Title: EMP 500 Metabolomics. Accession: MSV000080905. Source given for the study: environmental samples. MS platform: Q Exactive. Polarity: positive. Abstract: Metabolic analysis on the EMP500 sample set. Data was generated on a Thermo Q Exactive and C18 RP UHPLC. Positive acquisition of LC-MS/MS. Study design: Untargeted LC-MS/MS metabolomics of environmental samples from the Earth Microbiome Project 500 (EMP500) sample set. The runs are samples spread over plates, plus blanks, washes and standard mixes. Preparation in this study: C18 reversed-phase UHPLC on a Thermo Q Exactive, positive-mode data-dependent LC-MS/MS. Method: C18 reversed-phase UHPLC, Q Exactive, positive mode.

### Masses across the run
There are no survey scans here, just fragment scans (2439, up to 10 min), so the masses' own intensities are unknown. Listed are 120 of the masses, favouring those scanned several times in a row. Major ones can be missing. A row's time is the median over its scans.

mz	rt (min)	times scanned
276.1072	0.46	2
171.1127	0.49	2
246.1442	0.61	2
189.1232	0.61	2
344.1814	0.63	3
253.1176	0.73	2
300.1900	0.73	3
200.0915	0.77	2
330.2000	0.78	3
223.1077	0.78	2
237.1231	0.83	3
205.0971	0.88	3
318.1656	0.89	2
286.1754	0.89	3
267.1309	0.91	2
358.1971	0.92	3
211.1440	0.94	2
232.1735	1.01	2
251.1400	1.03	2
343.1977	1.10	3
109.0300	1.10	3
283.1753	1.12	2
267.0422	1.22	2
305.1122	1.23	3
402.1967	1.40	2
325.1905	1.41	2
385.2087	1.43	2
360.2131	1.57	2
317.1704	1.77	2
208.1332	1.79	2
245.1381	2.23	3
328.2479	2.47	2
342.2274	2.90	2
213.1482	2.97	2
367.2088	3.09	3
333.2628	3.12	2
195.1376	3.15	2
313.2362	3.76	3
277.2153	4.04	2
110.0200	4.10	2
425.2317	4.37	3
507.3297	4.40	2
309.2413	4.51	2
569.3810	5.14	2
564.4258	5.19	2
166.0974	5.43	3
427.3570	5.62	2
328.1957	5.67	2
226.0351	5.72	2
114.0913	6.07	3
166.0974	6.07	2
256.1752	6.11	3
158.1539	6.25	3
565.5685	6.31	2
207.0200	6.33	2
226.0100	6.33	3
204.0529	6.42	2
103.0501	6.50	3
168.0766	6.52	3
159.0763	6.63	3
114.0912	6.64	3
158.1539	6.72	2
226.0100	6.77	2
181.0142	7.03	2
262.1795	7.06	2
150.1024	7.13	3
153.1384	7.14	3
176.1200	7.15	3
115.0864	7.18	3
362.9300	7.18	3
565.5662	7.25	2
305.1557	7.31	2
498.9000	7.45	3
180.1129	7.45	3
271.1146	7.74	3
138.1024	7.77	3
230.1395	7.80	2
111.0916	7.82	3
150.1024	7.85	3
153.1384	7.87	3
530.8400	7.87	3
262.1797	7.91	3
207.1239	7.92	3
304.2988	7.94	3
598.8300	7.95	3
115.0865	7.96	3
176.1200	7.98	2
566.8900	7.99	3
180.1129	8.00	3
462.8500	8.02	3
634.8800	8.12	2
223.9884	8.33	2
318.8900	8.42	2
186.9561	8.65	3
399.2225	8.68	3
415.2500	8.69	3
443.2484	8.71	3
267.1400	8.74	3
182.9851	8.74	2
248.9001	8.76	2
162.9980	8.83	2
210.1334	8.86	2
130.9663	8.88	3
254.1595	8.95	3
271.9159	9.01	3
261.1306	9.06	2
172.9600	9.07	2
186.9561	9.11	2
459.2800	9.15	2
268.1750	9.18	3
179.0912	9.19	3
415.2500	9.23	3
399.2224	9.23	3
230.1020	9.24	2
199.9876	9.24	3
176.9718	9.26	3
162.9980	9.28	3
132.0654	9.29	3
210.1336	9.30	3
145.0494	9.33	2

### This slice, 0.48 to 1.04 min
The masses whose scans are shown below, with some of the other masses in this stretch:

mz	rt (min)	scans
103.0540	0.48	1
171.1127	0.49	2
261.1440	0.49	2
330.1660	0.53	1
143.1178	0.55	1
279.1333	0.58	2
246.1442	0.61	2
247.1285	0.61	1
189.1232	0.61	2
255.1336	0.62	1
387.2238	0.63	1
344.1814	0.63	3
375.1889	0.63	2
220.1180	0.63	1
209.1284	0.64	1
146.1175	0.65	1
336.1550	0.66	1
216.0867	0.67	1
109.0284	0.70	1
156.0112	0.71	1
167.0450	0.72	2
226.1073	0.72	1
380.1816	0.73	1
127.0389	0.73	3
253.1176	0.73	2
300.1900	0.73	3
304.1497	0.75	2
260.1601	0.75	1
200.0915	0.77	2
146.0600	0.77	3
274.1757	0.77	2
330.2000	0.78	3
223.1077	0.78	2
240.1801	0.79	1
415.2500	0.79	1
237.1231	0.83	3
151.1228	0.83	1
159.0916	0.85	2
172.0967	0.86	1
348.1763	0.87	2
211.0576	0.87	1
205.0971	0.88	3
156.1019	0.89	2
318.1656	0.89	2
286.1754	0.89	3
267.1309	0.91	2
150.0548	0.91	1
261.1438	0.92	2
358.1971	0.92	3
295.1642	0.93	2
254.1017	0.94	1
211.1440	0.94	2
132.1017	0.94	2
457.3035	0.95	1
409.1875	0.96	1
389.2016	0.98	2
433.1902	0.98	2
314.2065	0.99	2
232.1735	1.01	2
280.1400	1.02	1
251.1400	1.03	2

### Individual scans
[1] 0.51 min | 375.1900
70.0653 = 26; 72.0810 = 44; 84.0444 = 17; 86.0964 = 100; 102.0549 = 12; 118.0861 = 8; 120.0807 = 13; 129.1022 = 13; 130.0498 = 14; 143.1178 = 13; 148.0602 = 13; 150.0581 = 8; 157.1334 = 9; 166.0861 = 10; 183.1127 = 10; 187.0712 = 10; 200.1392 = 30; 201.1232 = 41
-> Ion formula probably C20H27N2O5+. This scan alone may not settle the call.
Assigned peaks:
- 201.1232 C9H17N2O3+
- 187.0712 C7H11N2O4+
- 183.1127 C9H15N2O2+
- 166.0861 C9H12NO2+
- 157.1334 C8H17N2O+
- 148.0602 C5H10NO4+
- 143.1178 C7H15N2O+
- 130.0498 C5H8NO3+
- 129.1022 C6H13N2O+
- 120.0807 C8H10N+
- 118.0861 C5H12NO2+
- 102.0549 C4H8NO2+
- 86.0964 C5H12N+
- 84.0444 C4H6NO+
- 72.0810 C4H10N+
- 70.0653 C4H8N+

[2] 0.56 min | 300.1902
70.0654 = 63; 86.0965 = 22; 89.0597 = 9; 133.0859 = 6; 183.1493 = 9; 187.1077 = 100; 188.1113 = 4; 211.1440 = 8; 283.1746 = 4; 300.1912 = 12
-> Ion C14H26N3O4+, likely [M+H]+ of C14H25N3O4; structure open. Class: Carboxylic acids and derivatives.
Assigned peaks:
- 300.1912 C14H26N3O4+ (precursor)
- 211.1440 C11H19N2O2+ loss of C3H7NO2
- 187.1077 C8H15N2O3+
- 183.1493 C10H19N2O+
- 86.0965 C5H12N+
- 70.0654 C4H8N+
Ranked candidates for C14H25N3O4 [M+H]+:
- 16% Ile-Pro-Ala, CCC(C)C(N)C(=O)N1CCCC1C(=O)NC(C)C(=O)O
- 11% Leu-Pro-Ala, CC(C)CC(N)C(=O)N1CCCC1C(=O)NC(C)C(=O)O
- 73% other

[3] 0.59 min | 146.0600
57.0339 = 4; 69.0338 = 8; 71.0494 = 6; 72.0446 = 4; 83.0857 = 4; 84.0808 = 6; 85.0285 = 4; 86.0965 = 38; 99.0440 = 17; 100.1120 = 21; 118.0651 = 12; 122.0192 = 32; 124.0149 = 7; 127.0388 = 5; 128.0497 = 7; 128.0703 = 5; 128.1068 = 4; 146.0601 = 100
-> Ion formula probably C9H8NO+.

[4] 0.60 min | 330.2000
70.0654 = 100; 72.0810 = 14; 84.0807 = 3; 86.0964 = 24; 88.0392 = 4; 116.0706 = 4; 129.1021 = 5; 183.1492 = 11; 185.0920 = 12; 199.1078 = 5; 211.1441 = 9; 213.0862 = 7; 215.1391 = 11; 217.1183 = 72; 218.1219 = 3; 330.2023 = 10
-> Tentatively Ile-Pro-Thr, CCC(C)C(N)C(=O)N1CCCC1C(=O)NC(C(=O)O)C(C)O or a related isomer (C15H27N3O5, [M+H]+). Class: Carboxylic acids and derivatives.
Assigned peaks:
- 330.2023 C15H28N3O5+ (precursor)
- 217.1183 C9H17N2O4+
- 215.1391 C10H19N2O3+
- 213.0862 C9H13N2O4+
- 211.1441 C11H19N2O2+
- 199.1078 C9H15N2O3+
- 185.0920 C8H13N2O3+
- 183.1492 C10H19N2O+
- 129.1021 C6H13N2O+
- 116.0706 C5H10NO2+
- 86.0964 C5H12N+
- 72.0810 C4H10N+
- 70.0654 C4H8N+

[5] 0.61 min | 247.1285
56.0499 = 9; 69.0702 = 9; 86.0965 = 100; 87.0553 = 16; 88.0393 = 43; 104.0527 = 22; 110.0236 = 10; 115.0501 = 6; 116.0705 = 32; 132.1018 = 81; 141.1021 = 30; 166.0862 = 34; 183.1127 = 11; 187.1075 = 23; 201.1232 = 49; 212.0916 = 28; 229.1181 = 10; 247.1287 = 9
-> Putatively aspartylleucine (C10H18N2O5, [M+H]+): CC(C)CC(NC(=O)C(N)CC(=O)O)C(=O)O Stereochemistry is not determined. Compound class: Organic acids and derivatives / Carboxylic acids and derivatives.
Assigned peaks:
- 247.1287 C10H19N2O5+ (precursor)
- 229.1181 C10H17N2O4+ loss of H2O
- 212.0916 C10H14NO4+ loss of H2O + NH3
- 201.1232 C9H17N2O3+ loss of CH2O2
- 187.1075 C8H15N2O3+ loss of C2H4O2
- 183.1127 C9H15N2O2+ loss of CH2O2 + H2O
- 166.0862 C9H12NO2+
- 141.1021 C7H13N2O+
- 132.1018 C6H14NO2+
- 116.0705 C5H10NO2+
- 115.0501 C4H7N2O2+
- 110.0236 C5H4NO2+
- 88.0393 C3H6NO2+
- 87.0553 C3H7N2O+
- 86.0965 C5H12N+
- 69.0702 C5H9+
- 56.0499 C3H6N+

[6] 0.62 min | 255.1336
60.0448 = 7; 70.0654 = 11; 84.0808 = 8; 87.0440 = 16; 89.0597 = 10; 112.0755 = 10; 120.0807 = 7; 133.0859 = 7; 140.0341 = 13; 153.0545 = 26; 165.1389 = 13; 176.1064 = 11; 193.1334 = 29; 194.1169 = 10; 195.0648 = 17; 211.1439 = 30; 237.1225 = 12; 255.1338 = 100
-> Ion formula probably C12H19N2O4+.
Assigned peaks:
- 255.1338 C12H19N2O4+ (precursor)
- 237.1225 C12H17N2O3+ loss of H2O
- 211.1439 C11H19N2O2+ loss of CO2
- 195.0648 C10H11O4+ loss of C2H8N2
- 194.1169 C11H16NO2+ loss of CH3NO2
- 193.1334 C11H17N2O+ loss of CH2O3
- 176.1064 C11H14NO+ loss of CH5NO3
- 165.1389 C10H17N2+ loss of C2H2O4
- 153.0545 C8H9O3+
- 140.0341 C6H6NO3+
- 133.0859 C6H13O3+
- 120.0807 C8H10N+
- 112.0755 C6H10NO+
- 89.0597 C4H9O2+
- 87.0440 C4H7O2+
- 84.0808 C5H10N+
- 70.0654 C4H8N+
- 60.0448 C2H6NO+

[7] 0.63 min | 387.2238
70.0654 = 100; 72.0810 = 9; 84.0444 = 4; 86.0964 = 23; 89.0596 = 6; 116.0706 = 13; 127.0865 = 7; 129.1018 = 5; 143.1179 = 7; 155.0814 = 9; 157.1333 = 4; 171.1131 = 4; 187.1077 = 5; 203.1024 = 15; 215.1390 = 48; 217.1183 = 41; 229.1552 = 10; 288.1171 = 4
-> Ion C17H31N4O6+, likely [M+H]+ of C17H30N4O6; structure open. Class: Polypeptides.
Assigned peaks:
- 229.1552 C11H21N2O3+
- 217.1183 C9H17N2O4+
- 215.1390 C10H19N2O3+
- 203.1024 C8H15N2O4+
- 187.1077 C8H15N2O3+
- 171.1131 C8H15N2O2+
- 155.0814 C7H11N2O2+
- 143.1179 C7H15N2O+
- 129.1018 C6H13N2O+
- 127.0865 C6H11N2O+
- 116.0706 C5H10NO2+
- 89.0596 C4H9O2+
- 86.0964 C5H12N+
- 72.0810 C4H10N+
- 70.0654 C4H8N+
Ranked candidates for C17H30N4O6 [M+H]+:
- 7% CCC(C)C(NC(=O)CN)C(=O)N1CCCC1C(=O)NC(C(=O)O)C(C)O (in silico)
- 3% CC(C)CC(NC(=O)CN)C(=O)N1CCCC1C(=O)NC(C(=O)O)C(C)O (in silico)
- 90% other

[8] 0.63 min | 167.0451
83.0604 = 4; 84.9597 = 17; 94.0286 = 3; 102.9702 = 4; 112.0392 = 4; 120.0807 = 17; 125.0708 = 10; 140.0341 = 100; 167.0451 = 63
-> Ion C7H7N2O3+, likely [M+H]+ of C7H6N2O3; structure open. Class: Pyridines and derivatives.
Assigned peaks:
- 167.0451 C7H7N2O3+ (precursor)
- 140.0341 C6H6NO3+ loss of HCN
- 83.0604 C4H7N2+ loss of C3O3
Ranked candidates for C7H6N2O3 [M+H]+:
- 12% 6-carbamoylpyridine-2-carboxylic acid, NC(=O)c1cccc(C(=O)O)n1
- 8% 2-carbamoylpyridine-4-carboxylic acid, NC(=O)c1cc(C(=O)O)ccn1
- 80% other

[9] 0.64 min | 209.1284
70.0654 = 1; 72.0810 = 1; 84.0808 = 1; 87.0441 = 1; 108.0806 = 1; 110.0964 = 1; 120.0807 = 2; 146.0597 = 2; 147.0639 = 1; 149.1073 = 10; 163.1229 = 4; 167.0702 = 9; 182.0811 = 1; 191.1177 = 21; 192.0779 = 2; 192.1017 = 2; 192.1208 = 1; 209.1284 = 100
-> Ion formula C11H17N2O2+; adduct and structure open.
Assigned peaks:
- 209.1284 C11H17N2O2+ (precursor)
- 192.1017 C11H14NO2+ loss of NH3
- 191.1177 C11H15N2O+ loss of H2O
- 163.1229 C10H15N2+ loss of CH2O2
- 149.1073 C9H13N2+ loss of C2H4O2
- 146.0597 C9H8NO+
- 120.0807 C8H10N+ loss of C3H7NO2
- 110.0964 C7H12N+ loss of C4H5NO2
- 108.0806 C7H10N+
- 87.0441 C4H7O2+
- 84.0808 C5H10N+
- 72.0810 C4H10N+
- 70.0654 C4H8N+

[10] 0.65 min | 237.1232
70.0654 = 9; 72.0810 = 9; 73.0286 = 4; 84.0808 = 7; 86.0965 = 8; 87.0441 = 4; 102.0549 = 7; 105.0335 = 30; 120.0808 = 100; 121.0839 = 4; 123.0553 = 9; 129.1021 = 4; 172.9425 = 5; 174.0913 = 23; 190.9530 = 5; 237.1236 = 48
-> Ion formula C12H17N2O3+; adduct and structure open.
Assigned peaks:
- 237.1236 C12H17N2O3+ (precursor)
- 174.0913 C11H12NO+ loss of CH5NO2
- 129.1021 C6H13N2O+
- 123.0553 C6H7N2O+
- 120.0808 C8H10N+
- 105.0335 C7H5O+
- 102.0549 C4H8NO2+
- 87.0441 C4H7O2+
- 86.0965 C5H12N+
- 84.0808 C5H10N+
- 72.0810 C4H10N+
- 70.0654 C4H8N+

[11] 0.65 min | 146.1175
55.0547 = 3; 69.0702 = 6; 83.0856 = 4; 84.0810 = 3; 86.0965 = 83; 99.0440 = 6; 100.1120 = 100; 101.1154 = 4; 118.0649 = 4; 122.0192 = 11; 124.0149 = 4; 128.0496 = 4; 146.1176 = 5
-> Ion formula C7H16NO2+; adduct and structure open. Class: Carboxylic acids and derivatives.
Assigned peaks:
- 146.1176 C7H16NO2+ (precursor)
- 100.1120 C6H14N+ loss of CH2O2
- 86.0965 C5H12N+ loss of C2H4O2
- 69.0702 C5H9+ loss of C2H7NO2

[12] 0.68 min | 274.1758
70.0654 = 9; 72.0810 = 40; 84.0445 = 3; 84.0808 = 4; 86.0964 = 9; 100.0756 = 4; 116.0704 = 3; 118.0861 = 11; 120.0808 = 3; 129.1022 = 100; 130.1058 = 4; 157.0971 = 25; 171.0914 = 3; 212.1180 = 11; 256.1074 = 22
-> Ion C12H24N3O4+, likely [M+H]+ of C12H23N3O4; structure open.
Assigned peaks:
- 157.0971 C7H13N2O2+
- 129.1022 C6H13N2O+
- 118.0861 C5H12NO2+
- 100.0756 C5H10NO+
- 86.0964 C5H12N+
- 72.0810 C4H10N+
- 70.0654 C4H8N+
Ranked candidates for C12H23N3O4 [M+H]+:
- 45% Gly-Val-Val, CC(C)C(NC(=O)C(NC(=O)CN)C(C)C)C(=O)O
- 5% Val-Gly-Val, CC(C)C(N)C(=O)NCC(=O)NC(C(=O)O)C(C)C
- 50% other

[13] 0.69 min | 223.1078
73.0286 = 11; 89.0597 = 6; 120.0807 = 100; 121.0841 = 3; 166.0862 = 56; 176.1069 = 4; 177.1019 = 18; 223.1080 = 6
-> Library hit: Glycyl-L-phenylalanine; C11H14N2O3; [M+H]+; NCC(=O)NC(Cc1ccccc1)C(=O)O. (Organic acids and derivatives / Carboxylic acids and derivatives).
Assigned peaks:
- 223.1080 C11H15N2O3+ (precursor)
- 177.1019 C10H13N2O+ loss of CH2O2
- 166.0862 C9H12NO2+ loss of C2H3NO
- 120.0807 C8H10N+ phenylalanine immonium

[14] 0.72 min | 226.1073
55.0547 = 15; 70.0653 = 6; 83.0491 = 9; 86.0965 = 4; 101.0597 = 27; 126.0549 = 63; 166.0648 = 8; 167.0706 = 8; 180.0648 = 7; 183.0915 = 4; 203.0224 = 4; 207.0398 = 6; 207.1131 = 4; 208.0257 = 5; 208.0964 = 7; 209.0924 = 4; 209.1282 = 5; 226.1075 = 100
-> Ion C11H16NO4+, likely [M+H]+ of C11H15NO4; structure open.
Assigned peaks:
- 226.1075 C11H16NO4+ (precursor)
- 208.0964 C11H14NO3+ loss of H2O
- 180.0648 C9H10NO3+ loss of C2H6O
- 167.0706 C9H11O3+ loss of C2H5NO
- 126.0549 C6H8NO2+
- 101.0597 C5H9O2+
- 86.0965 C5H12N+
- 83.0491 C5H7O+
- 70.0653 C4H8N+
- 55.0547 C4H7+
Ranked candidates for C11H15NO4 [M+H]+:
- 4% 5-(3-hydroxy-2-methyl-4-oxo-1-pyridinyl)pentanoic acid, Cc1c(O)c(=O)ccn1CCCCC(=O)O
- 4% Cc1cc(O)cc(=O)n1CCCCC(=O)O (in silico)
- 3% 4-(3,4-dimethyl-2,5-dioxopyrrol-1-yl)pentanoic acid, CC1=C(C)C(=O)N(C(C)CCC(=O)O)C1=O
- 89% other

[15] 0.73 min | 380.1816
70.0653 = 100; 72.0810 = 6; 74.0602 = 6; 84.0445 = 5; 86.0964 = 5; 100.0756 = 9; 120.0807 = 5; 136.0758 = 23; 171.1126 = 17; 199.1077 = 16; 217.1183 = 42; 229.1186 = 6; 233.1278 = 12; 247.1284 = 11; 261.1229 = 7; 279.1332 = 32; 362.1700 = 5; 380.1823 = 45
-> Ion C18H26N3O6+, likely [M+H]+ of C18H25N3O6; structure open.
Assigned peaks:
- 380.1823 C18H26N3O6+ (precursor)
- 362.1700 C18H24N3O5+ loss of H2O
- 279.1332 C14H19N2O4+
- 261.1229 C14H17N2O3+
- 247.1284 C10H19N2O5+
- 233.1278 C13H17N2O2+
- 229.1186 C10H17N2O4+
- 217.1183 C9H17N2O4+
- 199.1077 C9H15N2O3+
- 171.1126 C8H15N2O2+
- 136.0758 C8H10NO+
- 120.0807 C8H10N+
- 100.0756 C5H10NO+
- 86.0964 C5H12N+
- 84.0445 C4H6NO+
- 74.0602 C3H8NO+
- 72.0810 C4H10N+
- 70.0653 C4H8N+
Ranked candidates for C18H25N3O6 [M+H]+:
- 49% Tyr-Pro-Thr, CC(O)C(NC(=O)C1CCCN1C(=O)C(N)Cc1ccc(O)cc1)C(=O)O
- 4% Thr-Pro-Tyr, CC(O)C(N)C(=O)N1CCCC1C(=O)NC(Cc1ccc(O)cc1)C(=O)O
- 47% other

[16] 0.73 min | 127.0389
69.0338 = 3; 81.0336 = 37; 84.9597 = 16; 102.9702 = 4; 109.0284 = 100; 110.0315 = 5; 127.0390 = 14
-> Ion formula C6H7O3+; adduct and structure open.
Assigned peaks:
- 127.0390 C6H7O3+ (precursor)
- 109.0284 C6H5O2+ loss of H2O
- 81.0336 C5H5O+ loss of CH2O2

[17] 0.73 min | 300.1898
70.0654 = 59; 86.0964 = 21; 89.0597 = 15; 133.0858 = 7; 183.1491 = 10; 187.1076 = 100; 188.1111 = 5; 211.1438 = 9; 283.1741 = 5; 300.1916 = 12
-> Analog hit: diprotin A | CCC(C)C(N)C(=O)N1CCCC1C(=O)NC(C(=O)O)C(C)CC | [M+H]+ | delta -42.0470 | -C3H6. Likely C14H25N3O4, observed as [M+H]+. The link is tentative.
Assigned peaks:
- 300.1916 C14H26N3O4+ (precursor)
- 211.1438 C11H19N2O2+ loss of C3H7NO2
- 187.1076 C8H15N2O3+
- 183.1491 C10H19N2O+
- 86.0964 C5H12N+
- 70.0654 C4H8N+

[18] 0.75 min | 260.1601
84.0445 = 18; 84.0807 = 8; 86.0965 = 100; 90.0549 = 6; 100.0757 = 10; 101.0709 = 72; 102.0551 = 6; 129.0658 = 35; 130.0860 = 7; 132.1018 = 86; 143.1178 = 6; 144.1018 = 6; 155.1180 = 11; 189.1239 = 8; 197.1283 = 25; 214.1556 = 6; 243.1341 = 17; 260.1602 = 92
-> Ion C11H22N3O4+, likely [M+H]+ of C11H21N3O4; structure open. Class: Carboxylic acids and derivatives.
Assigned peaks:
- 260.1602 C11H22N3O4+ (precursor)
- 243.1341 C11H19N2O4+ loss of NH3
- 214.1556 C10H20N3O2+ loss of CH2O2
- 197.1283 C10H17N2O2+ loss of CH5NO2
- 189.1239 C8H17N2O3+ loss of C3H5NO
- 155.1180 C8H15N2O+
- 144.1018 C7H14NO2+
- 143.1178 C7H15N2O+
- 132.1018 C6H14NO2+
- 130.0860 C6H12NO2+
- 129.0658 C5H9N2O2+
- 102.0551 C4H8NO2+
- 101.0709 C4H9N2O+
- 100.0757 C5H10NO+
- 90.0549 C3H8NO2+
- 86.0965 C5H12N+
- 84.0807 C5H10N+
- 84.0445 C4H6NO+

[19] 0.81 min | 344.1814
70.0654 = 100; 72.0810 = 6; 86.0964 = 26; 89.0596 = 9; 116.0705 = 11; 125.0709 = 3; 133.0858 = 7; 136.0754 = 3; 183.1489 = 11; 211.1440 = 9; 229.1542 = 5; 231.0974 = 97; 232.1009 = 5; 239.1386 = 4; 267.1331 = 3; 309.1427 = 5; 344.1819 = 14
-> Ion C15H26N3O6+, likely [M+H]+ of C15H25N3O6; structure open. Class: Polypeptides.
Assigned peaks:
- 344.1819 C15H26N3O6+ (precursor)
- 309.1427 C15H21N2O5+ loss of H2O + NH3
- 239.1386 C12H19N2O3+
- 231.0974 C9H15N2O5+
- 229.1542 C11H21N2O3+
- 211.1440 C11H19N2O2+
- 183.1489 C10H19N2O+
- 133.0858 C6H13O3+
- 116.0705 C5H10NO2+
- 89.0596 C4H9O2+
- 86.0964 C5H12N+
- 72.0810 C4H10N+
- 70.0654 C4H8N+
Ranked candidates for C15H25N3O6 [M+H]+:
- 49% Ile-Asp-Pro, CCC(C)C(N)C(=O)NC(CC(=O)O)C(=O)N1CCCC1C(=O)O
- 11% Leu-Asp-Pro, CC(C)CC(N)C(=O)NC(CC(=O)O)C(=O)N1CCCC1C(=O)O
- 40% other

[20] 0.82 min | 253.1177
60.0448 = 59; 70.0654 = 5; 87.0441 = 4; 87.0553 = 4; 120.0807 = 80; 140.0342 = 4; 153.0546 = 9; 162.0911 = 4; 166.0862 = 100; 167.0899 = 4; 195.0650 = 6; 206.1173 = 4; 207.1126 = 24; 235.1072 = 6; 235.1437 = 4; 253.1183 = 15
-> [M+H]+ of C12H16N2O4. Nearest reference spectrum Ser-phe, NC(CO)C(=O)NC(Cc1ccccc1)C(=O)O; the fit is partial, so an isomer is as likely. Belongs to Organic acids and derivatives / Carboxylic acids and derivatives.
Assigned peaks:
- 253.1183 C12H17N2O4+ (precursor)
- 235.1072 C12H15N2O3+ loss of H2O
- 207.1126 C11H15N2O2+ loss of CH2O2
- 166.0862 C9H12NO2+ loss of C3H5NO2
- 162.0911 C10H12NO+ loss of C2H5NO3
- 120.0807 C8H10N+
- 87.0553 C3H7N2O+
- 70.0654 C4H8N+
- 60.0448 C2H6NO+

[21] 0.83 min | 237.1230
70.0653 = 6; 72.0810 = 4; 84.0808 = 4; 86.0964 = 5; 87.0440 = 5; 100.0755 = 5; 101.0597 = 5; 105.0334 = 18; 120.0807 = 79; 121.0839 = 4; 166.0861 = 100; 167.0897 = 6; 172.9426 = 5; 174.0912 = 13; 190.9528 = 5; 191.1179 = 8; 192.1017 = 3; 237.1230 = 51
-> Ion C12H17N2O3+, likely [M+H]+ of C12H16N2O3; structure open. Class: Carboxylic acids and derivatives.
Assigned peaks:
- 237.1230 C12H17N2O3+ (precursor)
- 191.1179 C11H15N2O+ loss of CH2O2
- 174.0912 C11H12NO+ loss of CH5NO2
- 166.0861 C9H12NO2+ loss of C3H5NO
- 120.0807 C8H10N+
- 105.0334 C7H5O+
- 101.0597 C5H9O2+
- 100.0755 C5H10NO+
- 87.0440 C4H7O2+
- 86.0964 C5H12N+
- 84.0808 C5H10N+
- 70.0653 C4H8N+
Ranked candidates for C12H16N2O3 [M+H]+:
- 26% Ala-phe, CC(N)C(=O)NC(Cc1ccccc1)C(=O)O
- 5% beta-Ala-Phe, NCCC(=O)NC(Cc1ccccc1)C(=O)O
- 3% 2-[[2-(methylamino)acetyl]amino]-3-phenylpropanoic acid, CNCC(=O)NC(Cc1ccccc1)C(=O)O (in silico)
- 66% other

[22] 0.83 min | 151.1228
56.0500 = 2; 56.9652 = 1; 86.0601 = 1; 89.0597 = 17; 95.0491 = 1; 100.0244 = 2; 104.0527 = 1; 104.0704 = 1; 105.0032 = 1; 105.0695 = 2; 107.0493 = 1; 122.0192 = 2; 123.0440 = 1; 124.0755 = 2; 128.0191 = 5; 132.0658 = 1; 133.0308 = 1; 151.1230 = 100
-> Ion formula probably C9H15N2+. The call may need more than this one scan.

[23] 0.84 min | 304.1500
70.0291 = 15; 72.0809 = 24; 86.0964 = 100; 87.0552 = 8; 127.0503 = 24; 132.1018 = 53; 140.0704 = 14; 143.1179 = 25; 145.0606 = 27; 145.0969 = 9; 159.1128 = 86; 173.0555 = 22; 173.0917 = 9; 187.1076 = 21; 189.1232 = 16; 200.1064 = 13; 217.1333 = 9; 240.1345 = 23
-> Ion C12H22N3O6+, likely [M+H]+ of C12H21N3O6; structure open. Class: Polypeptides.
Assigned peaks:
- 240.1345 C11H18N3O3+ loss of CH2O2 + H2O
- 189.1232 C8H17N2O3+
- 187.1076 C8H15N2O3+
- 173.0917 C7H13N2O3+
- 173.0555 C6H9N2O4+
- 159.1128 C7H15N2O2+
- 145.0969 C6H13N2O2+
- 145.0606 C5H9N2O3+
- 143.1179 C7H15N2O+
- 140.0704 C7H10NO2+
- 132.1018 C6H14NO2+
- 127.0503 C5H7N2O2+
- 87.0552 C3H7N2O+
- 86.0964 C5H12N+
- 72.0809 C4H10N+
- 70.0291 C3H4NO+
Ranked candidates for C12H21N3O6 [M+H]+:
- 6% Asp-Gly-Ile, CCC(C)C(NC(=O)CNC(=O)C(N)CC(=O)O)C(=O)O
- 5% Asp-Gly-Leu, CC(C)CC(NC(=O)CNC(=O)C(N)CC(=O)O)C(=O)O
- 89% other

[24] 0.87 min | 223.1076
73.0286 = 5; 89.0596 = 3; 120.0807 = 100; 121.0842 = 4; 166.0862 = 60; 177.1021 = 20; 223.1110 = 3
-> [M+H]+, C11H14N2O3, NCC(=O)NC(Cc1ccccc1)C(=O)O, Glycyl-L-phenylalanine [level 2]. (Carboxylic acids and derivatives).
Assigned peaks:
- 177.1021 C10H13N2O+ loss of CH2O2
- 166.0862 C9H12NO2+ loss of C2H3NO
- 120.0807 C8H10N+ phenylalanine immonium

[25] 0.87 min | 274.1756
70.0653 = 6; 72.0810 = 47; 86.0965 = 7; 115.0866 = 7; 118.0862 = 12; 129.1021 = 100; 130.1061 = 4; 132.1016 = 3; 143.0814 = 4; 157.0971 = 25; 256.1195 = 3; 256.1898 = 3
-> Ion C12H24N3O4+, likely [M+H]+ of C12H23N3O4; structure open.
Assigned peaks:
- 157.0971 C7H13N2O2+
- 129.1021 C6H13N2O+
- 118.0862 C5H12NO2+
- 115.0866 C5H11N2O+
- 86.0965 C5H12N+
- 72.0810 C4H10N+
- 70.0653 C4H8N+
Ranked candidates for C12H23N3O4 [M+H]+:
- 45% Gly-Val-Val, CC(C)C(NC(=O)C(NC(=O)CN)C(C)C)C(=O)O
- 5% Val-Gly-Val, CC(C)C(N)C(=O)NCC(=O)NC(C(=O)O)C(C)C
- 50% other

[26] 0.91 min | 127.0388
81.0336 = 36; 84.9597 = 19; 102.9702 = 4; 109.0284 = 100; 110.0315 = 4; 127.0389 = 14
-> Ion formula C6H7O3+; adduct and structure open.
Assigned peaks:
- 127.0389 C6H7O3+ (precursor)
- 109.0284 C6H5O2+ loss of H2O
- 81.0336 C5H5O+ loss of CH2O2

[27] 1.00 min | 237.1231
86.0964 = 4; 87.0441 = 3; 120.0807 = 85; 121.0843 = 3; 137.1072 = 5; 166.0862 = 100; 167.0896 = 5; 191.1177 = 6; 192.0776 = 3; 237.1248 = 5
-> Ion C12H17N2O3+, likely [M+H]+ of C12H16N2O3; structure open. Class: Carboxylic acids and derivatives.
Assigned peaks:
- 237.1248 C12H17N2O3+ (precursor)
- 191.1177 C11H15N2O+ loss of CH2O2
- 166.0862 C9H12NO2+ loss of C3H5NO
- 137.1072 C8H13N2+
- 120.0807 C8H10N+
Ranked candidates for C12H16N2O3 [M+H]+:
- 30% Ala-phe, CC(N)C(=O)NC(Cc1ccccc1)C(=O)O
- 70% other

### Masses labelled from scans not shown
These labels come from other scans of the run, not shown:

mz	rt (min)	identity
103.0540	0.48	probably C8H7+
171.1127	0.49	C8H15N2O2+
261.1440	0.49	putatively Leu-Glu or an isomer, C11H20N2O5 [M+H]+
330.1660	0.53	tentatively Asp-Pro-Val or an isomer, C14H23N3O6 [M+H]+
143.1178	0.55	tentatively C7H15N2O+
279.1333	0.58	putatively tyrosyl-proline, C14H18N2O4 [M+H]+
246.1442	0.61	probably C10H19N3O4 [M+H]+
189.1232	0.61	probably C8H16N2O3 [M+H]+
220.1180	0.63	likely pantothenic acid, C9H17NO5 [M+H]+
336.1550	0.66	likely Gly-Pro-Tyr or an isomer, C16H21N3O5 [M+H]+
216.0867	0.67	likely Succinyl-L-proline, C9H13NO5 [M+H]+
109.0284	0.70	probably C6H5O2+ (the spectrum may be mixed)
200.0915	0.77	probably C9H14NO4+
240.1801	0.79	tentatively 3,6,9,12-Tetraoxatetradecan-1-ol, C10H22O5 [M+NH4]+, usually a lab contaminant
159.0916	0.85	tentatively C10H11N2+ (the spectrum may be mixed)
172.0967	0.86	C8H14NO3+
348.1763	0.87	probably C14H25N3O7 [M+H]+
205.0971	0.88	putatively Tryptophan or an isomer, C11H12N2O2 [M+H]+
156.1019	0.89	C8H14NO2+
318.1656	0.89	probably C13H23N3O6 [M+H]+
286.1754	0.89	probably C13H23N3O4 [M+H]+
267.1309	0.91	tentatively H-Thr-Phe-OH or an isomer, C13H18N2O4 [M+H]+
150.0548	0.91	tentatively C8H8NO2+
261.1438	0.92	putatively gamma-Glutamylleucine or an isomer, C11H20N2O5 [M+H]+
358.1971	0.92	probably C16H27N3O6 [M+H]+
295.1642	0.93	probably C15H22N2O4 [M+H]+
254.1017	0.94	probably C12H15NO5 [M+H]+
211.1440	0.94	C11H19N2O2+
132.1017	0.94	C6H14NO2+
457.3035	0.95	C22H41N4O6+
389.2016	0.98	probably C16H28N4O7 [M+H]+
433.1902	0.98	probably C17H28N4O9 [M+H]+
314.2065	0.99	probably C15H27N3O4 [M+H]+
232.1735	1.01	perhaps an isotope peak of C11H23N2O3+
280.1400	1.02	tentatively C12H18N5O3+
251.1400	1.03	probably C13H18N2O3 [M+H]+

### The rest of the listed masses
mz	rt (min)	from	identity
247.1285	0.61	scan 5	putatively aspartylleucine or an isomer, C10H18N2O5 [M+H]+
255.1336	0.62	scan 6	tentatively C12H19N2O4+
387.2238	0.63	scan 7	probably C17H30N4O6 [M+H]+
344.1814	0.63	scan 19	probably C15H25N3O6 [M+H]+
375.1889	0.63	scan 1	tentatively C20H27N2O5+
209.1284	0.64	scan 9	C11H17N2O2+
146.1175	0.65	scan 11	C7H16NO2+
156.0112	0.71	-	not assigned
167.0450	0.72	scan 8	probably C7H6N2O3 [M+H]+
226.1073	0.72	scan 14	probably C11H15NO4 [M+H]+
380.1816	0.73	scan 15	probably C18H25N3O6 [M+H]+
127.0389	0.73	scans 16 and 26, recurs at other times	C6H7O3+ (perhaps background, or a peak's tail)
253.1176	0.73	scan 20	tentatively Ser-phe or an isomer, C12H16N2O4 [M+H]+
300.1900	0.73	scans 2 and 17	probably C14H25N3O4 [M+H]+
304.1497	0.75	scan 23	probably C12H21N3O6 [M+H]+
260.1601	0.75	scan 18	probably C11H21N3O4 [M+H]+
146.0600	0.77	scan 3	tentatively C9H8NO+
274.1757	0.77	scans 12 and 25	probably C12H23N3O4 [M+H]+
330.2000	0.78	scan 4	tentatively Ile-Pro-Thr or an isomer, C15H27N3O5 [M+H]+
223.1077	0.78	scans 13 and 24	putatively Glycyl-L-phenylalanine, C11H14N2O3 [M+H]+
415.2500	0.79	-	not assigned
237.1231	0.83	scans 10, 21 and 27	probably C12H16N2O3 [M+H]+
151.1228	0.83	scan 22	tentatively C9H15N2+
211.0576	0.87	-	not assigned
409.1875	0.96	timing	probably [2M+H]+ of the molecule that gives 205.0971 (putatively Tryptophan or an isomer)

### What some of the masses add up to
- At 0.88 min, 2 masses probably come from one molecule, putatively Tryptophan or an isomer (C11H12N2O2): 205.0971 [M+H]+ and 409.1875 [2M+H]+.